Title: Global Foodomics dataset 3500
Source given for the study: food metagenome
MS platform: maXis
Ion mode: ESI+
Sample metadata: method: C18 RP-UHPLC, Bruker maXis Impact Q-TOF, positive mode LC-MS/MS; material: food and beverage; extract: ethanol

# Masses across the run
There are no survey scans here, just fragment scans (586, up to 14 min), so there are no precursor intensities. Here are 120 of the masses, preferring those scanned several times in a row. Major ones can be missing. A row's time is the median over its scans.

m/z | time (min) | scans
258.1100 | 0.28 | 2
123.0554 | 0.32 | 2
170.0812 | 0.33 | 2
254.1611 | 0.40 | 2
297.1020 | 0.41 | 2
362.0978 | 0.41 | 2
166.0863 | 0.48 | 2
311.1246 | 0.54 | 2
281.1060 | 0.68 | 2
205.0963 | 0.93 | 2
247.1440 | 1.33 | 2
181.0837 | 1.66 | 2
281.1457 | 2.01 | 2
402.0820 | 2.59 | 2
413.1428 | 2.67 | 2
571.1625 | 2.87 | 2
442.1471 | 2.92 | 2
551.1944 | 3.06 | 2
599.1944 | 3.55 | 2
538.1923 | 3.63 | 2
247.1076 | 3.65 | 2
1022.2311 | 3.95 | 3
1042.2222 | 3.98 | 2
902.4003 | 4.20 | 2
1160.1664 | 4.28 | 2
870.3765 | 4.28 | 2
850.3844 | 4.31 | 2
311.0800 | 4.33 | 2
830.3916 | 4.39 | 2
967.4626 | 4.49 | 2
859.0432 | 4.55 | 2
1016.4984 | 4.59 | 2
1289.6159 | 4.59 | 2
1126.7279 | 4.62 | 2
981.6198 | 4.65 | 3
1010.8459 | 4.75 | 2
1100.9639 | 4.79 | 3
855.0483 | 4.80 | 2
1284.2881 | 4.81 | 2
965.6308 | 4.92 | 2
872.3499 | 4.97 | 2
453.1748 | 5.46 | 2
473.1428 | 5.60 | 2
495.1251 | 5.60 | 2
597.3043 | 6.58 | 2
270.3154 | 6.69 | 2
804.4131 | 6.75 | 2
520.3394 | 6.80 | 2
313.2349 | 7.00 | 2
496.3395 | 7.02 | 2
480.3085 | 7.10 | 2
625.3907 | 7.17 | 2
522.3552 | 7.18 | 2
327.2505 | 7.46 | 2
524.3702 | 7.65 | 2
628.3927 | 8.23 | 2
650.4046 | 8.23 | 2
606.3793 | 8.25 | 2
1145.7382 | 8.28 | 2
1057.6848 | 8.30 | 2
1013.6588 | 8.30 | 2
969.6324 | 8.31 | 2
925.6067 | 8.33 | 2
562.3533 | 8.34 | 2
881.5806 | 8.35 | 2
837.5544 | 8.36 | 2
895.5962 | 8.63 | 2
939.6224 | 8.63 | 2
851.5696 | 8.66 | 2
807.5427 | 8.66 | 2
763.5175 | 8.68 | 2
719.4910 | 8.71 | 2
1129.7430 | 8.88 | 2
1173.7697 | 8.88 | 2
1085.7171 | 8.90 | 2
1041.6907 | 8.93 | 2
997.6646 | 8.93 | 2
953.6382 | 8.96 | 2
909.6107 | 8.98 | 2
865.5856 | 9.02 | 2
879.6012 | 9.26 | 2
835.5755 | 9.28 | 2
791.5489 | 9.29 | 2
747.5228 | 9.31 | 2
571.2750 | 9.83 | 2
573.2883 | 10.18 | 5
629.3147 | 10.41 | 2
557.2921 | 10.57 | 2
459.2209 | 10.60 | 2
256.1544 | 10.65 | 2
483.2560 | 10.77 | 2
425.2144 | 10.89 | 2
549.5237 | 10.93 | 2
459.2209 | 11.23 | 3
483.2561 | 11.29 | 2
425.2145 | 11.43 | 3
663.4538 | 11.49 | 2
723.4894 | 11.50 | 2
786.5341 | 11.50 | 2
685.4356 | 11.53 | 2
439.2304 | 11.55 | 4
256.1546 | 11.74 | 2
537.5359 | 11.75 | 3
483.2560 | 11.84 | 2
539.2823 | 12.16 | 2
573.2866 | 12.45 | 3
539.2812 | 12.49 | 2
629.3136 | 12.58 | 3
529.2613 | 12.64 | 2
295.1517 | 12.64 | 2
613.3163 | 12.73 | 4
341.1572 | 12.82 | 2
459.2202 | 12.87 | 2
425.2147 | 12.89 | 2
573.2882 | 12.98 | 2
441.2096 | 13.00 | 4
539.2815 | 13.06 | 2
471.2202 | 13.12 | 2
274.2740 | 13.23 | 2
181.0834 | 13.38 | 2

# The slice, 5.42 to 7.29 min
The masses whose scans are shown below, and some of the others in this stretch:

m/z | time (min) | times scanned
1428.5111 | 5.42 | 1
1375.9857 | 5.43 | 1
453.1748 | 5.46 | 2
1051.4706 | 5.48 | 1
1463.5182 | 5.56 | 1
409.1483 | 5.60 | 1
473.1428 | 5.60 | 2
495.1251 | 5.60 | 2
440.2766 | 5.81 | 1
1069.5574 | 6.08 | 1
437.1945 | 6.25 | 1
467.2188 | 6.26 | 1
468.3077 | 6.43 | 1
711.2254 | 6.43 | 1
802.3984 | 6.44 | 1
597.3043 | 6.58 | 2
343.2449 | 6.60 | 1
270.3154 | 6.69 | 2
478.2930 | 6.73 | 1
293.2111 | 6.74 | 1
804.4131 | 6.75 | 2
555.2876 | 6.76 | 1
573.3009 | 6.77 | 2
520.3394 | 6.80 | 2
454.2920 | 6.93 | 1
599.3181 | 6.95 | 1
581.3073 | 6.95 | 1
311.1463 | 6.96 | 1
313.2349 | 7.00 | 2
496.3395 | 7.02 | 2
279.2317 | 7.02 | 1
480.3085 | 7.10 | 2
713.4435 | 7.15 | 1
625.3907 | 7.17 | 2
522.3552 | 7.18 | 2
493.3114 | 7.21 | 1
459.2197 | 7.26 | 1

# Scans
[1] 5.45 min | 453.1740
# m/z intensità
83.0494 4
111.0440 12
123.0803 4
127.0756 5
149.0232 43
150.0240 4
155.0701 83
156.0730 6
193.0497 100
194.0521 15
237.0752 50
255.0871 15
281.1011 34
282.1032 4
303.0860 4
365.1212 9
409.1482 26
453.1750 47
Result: Tentatively O=C1CCCCC(=O)OCCOCCOC(=O)c2cccc(c2)C(=O)OCCOCCO1 or a related isomer (C22H28O10, [M+H]+). Confidence 0.51.
Peaks: 83.0494: C5H7O+; 111.0440: C6H7O2+; 127.0756: C7H11O2+; 149.0232: C8H5O3+; 155.0701: C8H11O3+; 193.0497: C10H9O4+; 237.0752: C12H13O5+; 255.0871: C12H15O6+; 453.1750: C22H29O10+ (precursor)

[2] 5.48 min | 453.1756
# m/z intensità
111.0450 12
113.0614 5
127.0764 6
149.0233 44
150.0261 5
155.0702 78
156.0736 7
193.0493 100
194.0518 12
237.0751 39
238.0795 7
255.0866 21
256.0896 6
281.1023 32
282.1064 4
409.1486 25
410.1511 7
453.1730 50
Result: Tentatively O=C1CCCCC(=O)OCCOCCOC(=O)c2cccc(c2)C(=O)OCCOCCO1 or a related isomer (C22H28O10, [M+H]+). Confidence 0.51. Likely class: Carboxylic acids and derivatives.
Peaks: 111.0450: C6H7O2+; 127.0764: C7H11O2+; 149.0233: C8H5O3+; 155.0702: C8H11O3+; 193.0493: C10H9O4+; 237.0751: C12H13O5+; 255.0866: C12H15O6+; 281.1023: C14H17O6+; 409.1486: C20H25O9+; 453.1730: C22H29O10+ (precursor)

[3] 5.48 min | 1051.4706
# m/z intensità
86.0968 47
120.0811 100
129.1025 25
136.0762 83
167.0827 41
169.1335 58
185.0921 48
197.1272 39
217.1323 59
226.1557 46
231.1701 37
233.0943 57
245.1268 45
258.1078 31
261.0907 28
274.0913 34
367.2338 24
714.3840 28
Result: Low-mass fragments fit 136.0762 C8H10NO+, 129.1025 C6H13N2O+, 120.0811 C8H10N+, 86.0968 C5H12N+. Possible markers: 136.0762 (tyrosine immonium), 120.0811 (phenylalanine immonium), 86.0968 (leucine or isoleucine immonium). No formula scored well. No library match.

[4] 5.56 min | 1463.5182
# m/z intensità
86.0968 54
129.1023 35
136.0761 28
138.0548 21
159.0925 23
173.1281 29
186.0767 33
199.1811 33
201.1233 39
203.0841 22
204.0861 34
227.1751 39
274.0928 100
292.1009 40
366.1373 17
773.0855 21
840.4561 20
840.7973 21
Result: Low-mass fragments fit 159.0925 C10H11N2+, 138.0548 C7H8NO2+, 136.0761 C8H10NO+, 129.1023 C6H13N2O+, 86.0968 C5H12N+. Possible markers: 159.0925 (tryptophan immonium), 136.0761 (tyrosine immonium), 86.0968 (leucine or isoleucine immonium). No formula scored well. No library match.

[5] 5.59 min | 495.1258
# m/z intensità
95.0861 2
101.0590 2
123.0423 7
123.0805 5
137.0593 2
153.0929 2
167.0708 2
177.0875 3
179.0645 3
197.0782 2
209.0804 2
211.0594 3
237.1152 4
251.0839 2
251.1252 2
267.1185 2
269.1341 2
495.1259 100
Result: Ion formula probably C24H24NaO10+.

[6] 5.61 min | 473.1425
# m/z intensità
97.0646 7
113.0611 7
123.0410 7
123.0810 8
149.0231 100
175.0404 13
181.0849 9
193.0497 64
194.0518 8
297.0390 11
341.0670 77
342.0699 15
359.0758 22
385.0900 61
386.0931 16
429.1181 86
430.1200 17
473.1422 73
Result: Ion C24H25O10+, likely [M+H]+ of C24H24O10; structure open. Confidence 0.90.
Peaks: 97.0646: C6H9O+; 149.0231: C8H5O3+; 193.0497: C10H9O4+; 297.0390: C16H9O6+; 341.0670: C18H13O7+; 359.0758: C18H15O8+; 429.1181: C22H21O9+; 473.1422: C24H25O10+ (precursor)
Candidates for C24H24O10 [M+H]+, with the chance of each: O=C1OCCOCCOC(=O)c2ccc(cc2)C(=O)OCCOCCOC(=O)c2ccc1cc2, p=0.49; O=C1OCCOCCOC(=O)c2cccc(c2)C(=O)OCCOCCOC(=O)c2cccc1c2, p=0.10; O=C1OCCOCCOC(=O)c2ccccc2C(=O)OCCOCCOC(=O)c2ccccc21, p=0.05; none of these, p=0.36

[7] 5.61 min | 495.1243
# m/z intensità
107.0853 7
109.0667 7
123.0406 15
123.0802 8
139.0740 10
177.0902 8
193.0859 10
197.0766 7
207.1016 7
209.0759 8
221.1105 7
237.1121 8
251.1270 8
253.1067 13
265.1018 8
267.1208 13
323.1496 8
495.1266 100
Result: Comes out with scan 6, and together they fit one molecule, C24H24O10, as [M+H]+ there and [M+Na]+ here. The ion is then C24H24NaO10+.

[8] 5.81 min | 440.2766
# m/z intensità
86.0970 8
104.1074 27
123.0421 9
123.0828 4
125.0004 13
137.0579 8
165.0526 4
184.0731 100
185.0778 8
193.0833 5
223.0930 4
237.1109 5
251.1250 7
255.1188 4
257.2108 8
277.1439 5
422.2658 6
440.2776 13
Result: lysophosphatidylcholine; LPC 12:0; C20H42NO7P; [M+H]+.
Peaks: 86.0970: C5H12N+; 104.1074: C5H14NO+; 125.0004: C2H6O4P+; 184.0731: C5H15NO4P+; 257.2108: C15H29O3+; 422.2658: C20H41NO6P+; 440.2776: C20H43NO7P+ (precursor)

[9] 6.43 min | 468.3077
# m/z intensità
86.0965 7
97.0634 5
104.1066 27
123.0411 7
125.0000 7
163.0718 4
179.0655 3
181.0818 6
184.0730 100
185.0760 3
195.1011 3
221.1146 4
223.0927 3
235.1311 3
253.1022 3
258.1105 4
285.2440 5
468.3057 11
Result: Level 3: LPC 14:0 | C22H46NO7P | [M+H]+.
Peaks: 86.0965: C5H12N+; 104.1066: C5H14NO+; 125.0000: C2H6O4P+; 184.0730: C5H15NO4P+; 285.2440: C17H33O3+; 468.3057: C22H47NO7P+ (precursor)

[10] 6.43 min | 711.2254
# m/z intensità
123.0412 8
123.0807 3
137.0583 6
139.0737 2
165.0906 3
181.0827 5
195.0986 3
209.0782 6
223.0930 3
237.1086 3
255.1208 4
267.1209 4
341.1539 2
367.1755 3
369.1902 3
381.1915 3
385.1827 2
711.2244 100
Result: No formula scored well. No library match.

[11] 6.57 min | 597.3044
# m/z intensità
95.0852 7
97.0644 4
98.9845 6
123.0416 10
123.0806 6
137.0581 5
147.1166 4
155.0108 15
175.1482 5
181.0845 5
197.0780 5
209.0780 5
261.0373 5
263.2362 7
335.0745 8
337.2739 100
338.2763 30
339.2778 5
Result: Tentatively the lipid LPI 18:2 (C27H49O12P, [M+H]+). Confidence 0.57.
Peaks: 95.0852: C7H11+; 97.0644: C6H9O+; 98.9845: H4O4P+; 147.1166: C11H15+; 155.0108: C3H8O5P+; 175.1482: C13H19+; 261.0373: C6H14O9P+; 335.0745: C9H20O11P+; 337.2739: C21H37O3+

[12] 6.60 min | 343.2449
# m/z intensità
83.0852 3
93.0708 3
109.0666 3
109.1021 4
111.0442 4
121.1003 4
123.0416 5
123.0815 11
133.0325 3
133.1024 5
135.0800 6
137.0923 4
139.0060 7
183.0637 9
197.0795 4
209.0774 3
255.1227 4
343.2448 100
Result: Low-mass fragments fit 111.0442 C6H7O2+, 83.0852 C6H11+. No formula scored well. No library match.

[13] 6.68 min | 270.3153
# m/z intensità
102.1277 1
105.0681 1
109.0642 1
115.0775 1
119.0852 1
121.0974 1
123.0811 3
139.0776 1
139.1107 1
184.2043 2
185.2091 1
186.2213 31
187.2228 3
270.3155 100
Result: The ion is C18H40N+. A better scan would help confirm this. Confidence 0.96.
Peaks: 186.2213: C12H28N+; 270.3155: C18H40N+ (precursor)

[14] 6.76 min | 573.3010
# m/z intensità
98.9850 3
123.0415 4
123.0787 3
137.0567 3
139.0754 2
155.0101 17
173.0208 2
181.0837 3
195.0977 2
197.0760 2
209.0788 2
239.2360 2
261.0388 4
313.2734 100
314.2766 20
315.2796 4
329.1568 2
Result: Likely the lipid LPI 16:0 (C25H49O12P, [M+H]+). Confidence 0.87.
Peaks: 155.0101: C3H8O5P+; 313.2734: C19H37O3+

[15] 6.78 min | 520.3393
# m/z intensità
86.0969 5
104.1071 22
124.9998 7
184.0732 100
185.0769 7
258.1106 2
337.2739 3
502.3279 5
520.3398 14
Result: Lipid: LPC 18:2 (C26H50NO7P, [M+H]+).
Peaks: 86.0969: C5H12N+; 104.1071: C5H14NO+; 124.9998: C2H6O4P+; 184.0732: C5H15NO4P+; 520.3398: C26H51NO7P+ (precursor)

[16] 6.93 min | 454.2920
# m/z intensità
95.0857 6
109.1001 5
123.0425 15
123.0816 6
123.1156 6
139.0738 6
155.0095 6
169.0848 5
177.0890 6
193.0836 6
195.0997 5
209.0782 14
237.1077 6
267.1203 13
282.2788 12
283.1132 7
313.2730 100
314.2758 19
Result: Level 3: LPE 16:0 | C21H44NO7P | [M+H]+. Branching and the place of the chain on the backbone are not determined.
Peaks: 95.0857: C7H11+; 282.2788: C18H36NO+

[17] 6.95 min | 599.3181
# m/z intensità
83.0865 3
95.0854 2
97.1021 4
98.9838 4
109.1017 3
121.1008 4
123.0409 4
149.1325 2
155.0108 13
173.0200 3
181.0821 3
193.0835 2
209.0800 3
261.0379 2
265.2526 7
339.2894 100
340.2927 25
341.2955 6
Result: Ion C27H52O12P+, likely [M+H]+ of C27H51O12P; structure open. Confidence 0.96. Likely class: Glycerophospholipids.
Peaks: 121.1008: C9H13+; 155.0108: C3H8O5P+; 265.2526: C18H33O+; 339.2894: C21H39O3+

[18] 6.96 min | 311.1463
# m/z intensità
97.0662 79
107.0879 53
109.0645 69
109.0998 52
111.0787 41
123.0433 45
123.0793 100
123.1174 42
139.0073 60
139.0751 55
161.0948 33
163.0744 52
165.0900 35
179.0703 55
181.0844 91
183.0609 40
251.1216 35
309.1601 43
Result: Ion formula probably C14H24NaO6+.

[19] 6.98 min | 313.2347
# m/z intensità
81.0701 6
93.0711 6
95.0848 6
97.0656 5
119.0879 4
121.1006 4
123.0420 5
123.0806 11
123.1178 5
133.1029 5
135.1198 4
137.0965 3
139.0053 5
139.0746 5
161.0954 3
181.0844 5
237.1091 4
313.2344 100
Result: Low-mass fragments fit 81.0701 C6H9+. No formula scored well. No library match.

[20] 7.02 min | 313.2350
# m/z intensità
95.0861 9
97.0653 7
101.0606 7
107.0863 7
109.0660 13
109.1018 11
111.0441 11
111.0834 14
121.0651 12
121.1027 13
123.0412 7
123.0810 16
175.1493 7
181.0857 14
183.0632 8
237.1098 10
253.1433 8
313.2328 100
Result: Low-mass fragments fit 111.0441 C6H7O2+, 109.1018 C8H13+, 97.0653 C6H9O+, 95.0861 C7H11+. No formula scored well. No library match.

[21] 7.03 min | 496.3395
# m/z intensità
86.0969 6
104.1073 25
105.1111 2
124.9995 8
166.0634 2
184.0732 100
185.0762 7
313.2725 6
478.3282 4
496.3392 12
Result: LPC 16:0, C24H50NO7P, [M+H]+; lysophosphatidylcholine by its class-specific fragments.
Peaks: 86.0969: C5H12N+; 104.1073: C5H14NO+; 124.9995: C2H6O4P+; 184.0732: C5H15NO4P+; 478.3282: C24H49NO6P+; 496.3392: C24H51NO7P+ (precursor)

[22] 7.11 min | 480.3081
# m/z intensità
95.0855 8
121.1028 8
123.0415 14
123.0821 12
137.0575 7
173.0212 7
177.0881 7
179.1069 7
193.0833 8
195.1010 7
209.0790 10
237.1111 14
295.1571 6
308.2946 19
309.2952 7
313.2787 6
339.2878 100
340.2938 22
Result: Level 3: LPE 18:1 | C23H46NO7P | [M+H]+.
Peaks: 95.0855: C7H11+; 173.0212: C3H10O6P+; 179.1069: C11H15O2+; 195.1010: C11H15O3+; 308.2946: C20H38NO+

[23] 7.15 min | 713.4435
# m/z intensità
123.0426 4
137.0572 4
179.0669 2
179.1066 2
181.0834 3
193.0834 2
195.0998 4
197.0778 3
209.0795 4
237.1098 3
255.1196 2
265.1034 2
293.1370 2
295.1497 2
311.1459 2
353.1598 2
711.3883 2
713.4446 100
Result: Ion C36H66NaO12+, likely [M+Na]+ of C36H66O12; structure open. Another ion of the same compound would help confirm this. Confidence 0.73.
Peaks: 137.0572: C6H10NaO2+; 179.1066: C11H15O2+; 181.0834: C8H14NaO3+; 193.0834: C9H14NaO3+; 195.0998: C9H16NaO3+; 197.0778: C8H14NaO4+; 209.0795: C9H14NaO4+; 237.1098: C11H18NaO4+; 293.1370: C14H22NaO5+; 295.1497: C23H19+; 311.1459: C14H24NaO6+; 353.1598: C18H25O7+; 713.4446: C36H66NaO12+ (precursor)

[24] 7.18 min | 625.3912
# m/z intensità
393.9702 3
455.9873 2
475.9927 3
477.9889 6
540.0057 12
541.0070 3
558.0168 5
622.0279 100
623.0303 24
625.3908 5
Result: The ion is C32H58NaO10+. Another ion of the same compound would help confirm this. Some main peaks are unassigned, so the spectrum may be mixed.

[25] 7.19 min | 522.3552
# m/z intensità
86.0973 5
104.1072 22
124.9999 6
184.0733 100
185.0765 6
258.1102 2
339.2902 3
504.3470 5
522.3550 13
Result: LPC 18:1, C26H52NO7P, [M+H]+; lysophosphatidylcholine by its class-specific fragments.
Peaks: 86.0973: C5H12N+; 104.1072: C5H14NO+; 124.9999: C2H6O4P+; 184.0733: C5H15NO4P+; 504.3470: C26H51NO6P+; 522.3550: C26H53NO7P+ (precursor)

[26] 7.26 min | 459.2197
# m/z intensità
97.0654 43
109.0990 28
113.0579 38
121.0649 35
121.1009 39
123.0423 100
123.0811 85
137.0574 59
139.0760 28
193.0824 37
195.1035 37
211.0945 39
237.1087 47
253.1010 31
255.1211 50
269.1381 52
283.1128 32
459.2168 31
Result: Low-mass fragments fit 139.0760 C8H11O2+, 121.1009 C9H13+, 121.0649 C8H9O+, 97.0654 C6H9O+. No formula scored well. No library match.

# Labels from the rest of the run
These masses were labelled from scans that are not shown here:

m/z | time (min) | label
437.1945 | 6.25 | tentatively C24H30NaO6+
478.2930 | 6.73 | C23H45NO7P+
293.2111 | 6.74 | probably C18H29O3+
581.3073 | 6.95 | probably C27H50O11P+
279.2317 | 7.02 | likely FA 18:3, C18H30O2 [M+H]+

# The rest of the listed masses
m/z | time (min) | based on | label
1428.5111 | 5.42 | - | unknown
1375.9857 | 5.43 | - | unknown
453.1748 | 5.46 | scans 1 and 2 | tentatively O=C1CCCCC(=O)OCCOCCOC(=O)c2cccc(c2)C(=O)OCCOCCO1 or an isomer, C22H28O10 [M+H]+, usually a lab contaminant
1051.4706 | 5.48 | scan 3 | unknown
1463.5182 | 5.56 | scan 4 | unknown
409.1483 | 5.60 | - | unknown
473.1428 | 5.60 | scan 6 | probably C24H24O10 [M+H]+
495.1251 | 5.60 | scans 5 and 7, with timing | probably [M+Na]+ of the molecule that gives 473.1428 (C24H24O10)
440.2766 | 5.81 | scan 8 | LPC 12:0, C20H42NO7P [M+H]+
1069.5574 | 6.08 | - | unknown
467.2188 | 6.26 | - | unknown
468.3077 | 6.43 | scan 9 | LPC 14:0, C22H46NO7P [M+H]+
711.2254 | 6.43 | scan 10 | unknown
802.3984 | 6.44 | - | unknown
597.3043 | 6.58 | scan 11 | tentatively LPI 18:2, C27H49O12P [M+H]+
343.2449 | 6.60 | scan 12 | unknown
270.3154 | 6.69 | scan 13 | probably C18H40N+
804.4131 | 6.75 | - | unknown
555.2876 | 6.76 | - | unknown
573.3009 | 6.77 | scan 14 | likely LPI 16:0, C25H49O12P [M+H]+
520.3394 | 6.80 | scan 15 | LPC 18:2, C26H50NO7P [M+H]+
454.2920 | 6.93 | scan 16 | LPE 16:0, C21H44NO7P [M+H]+
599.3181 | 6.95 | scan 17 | probably C27H51O12P [M+H]+
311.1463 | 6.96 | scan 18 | tentatively C14H24NaO6+
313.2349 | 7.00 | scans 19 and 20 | unknown
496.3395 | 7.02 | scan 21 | LPC 16:0, C24H50NO7P [M+H]+
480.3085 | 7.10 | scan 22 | LPE 18:1, C23H46NO7P [M+H]+
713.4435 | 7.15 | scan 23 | probably C36H66O12 [M+Na]+
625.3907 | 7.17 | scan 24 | probably C32H58NaO10+ (the spectrum may be mixed)
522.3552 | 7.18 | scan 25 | LPC 18:1, C26H52NO7P [M+H]+
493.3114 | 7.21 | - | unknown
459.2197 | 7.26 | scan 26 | unknown

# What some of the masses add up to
- At 5.60 min, 2 masses probably come from one molecule, C24H24O10: 473.1428 [M+H]+ and 495.1251 [M+Na]+.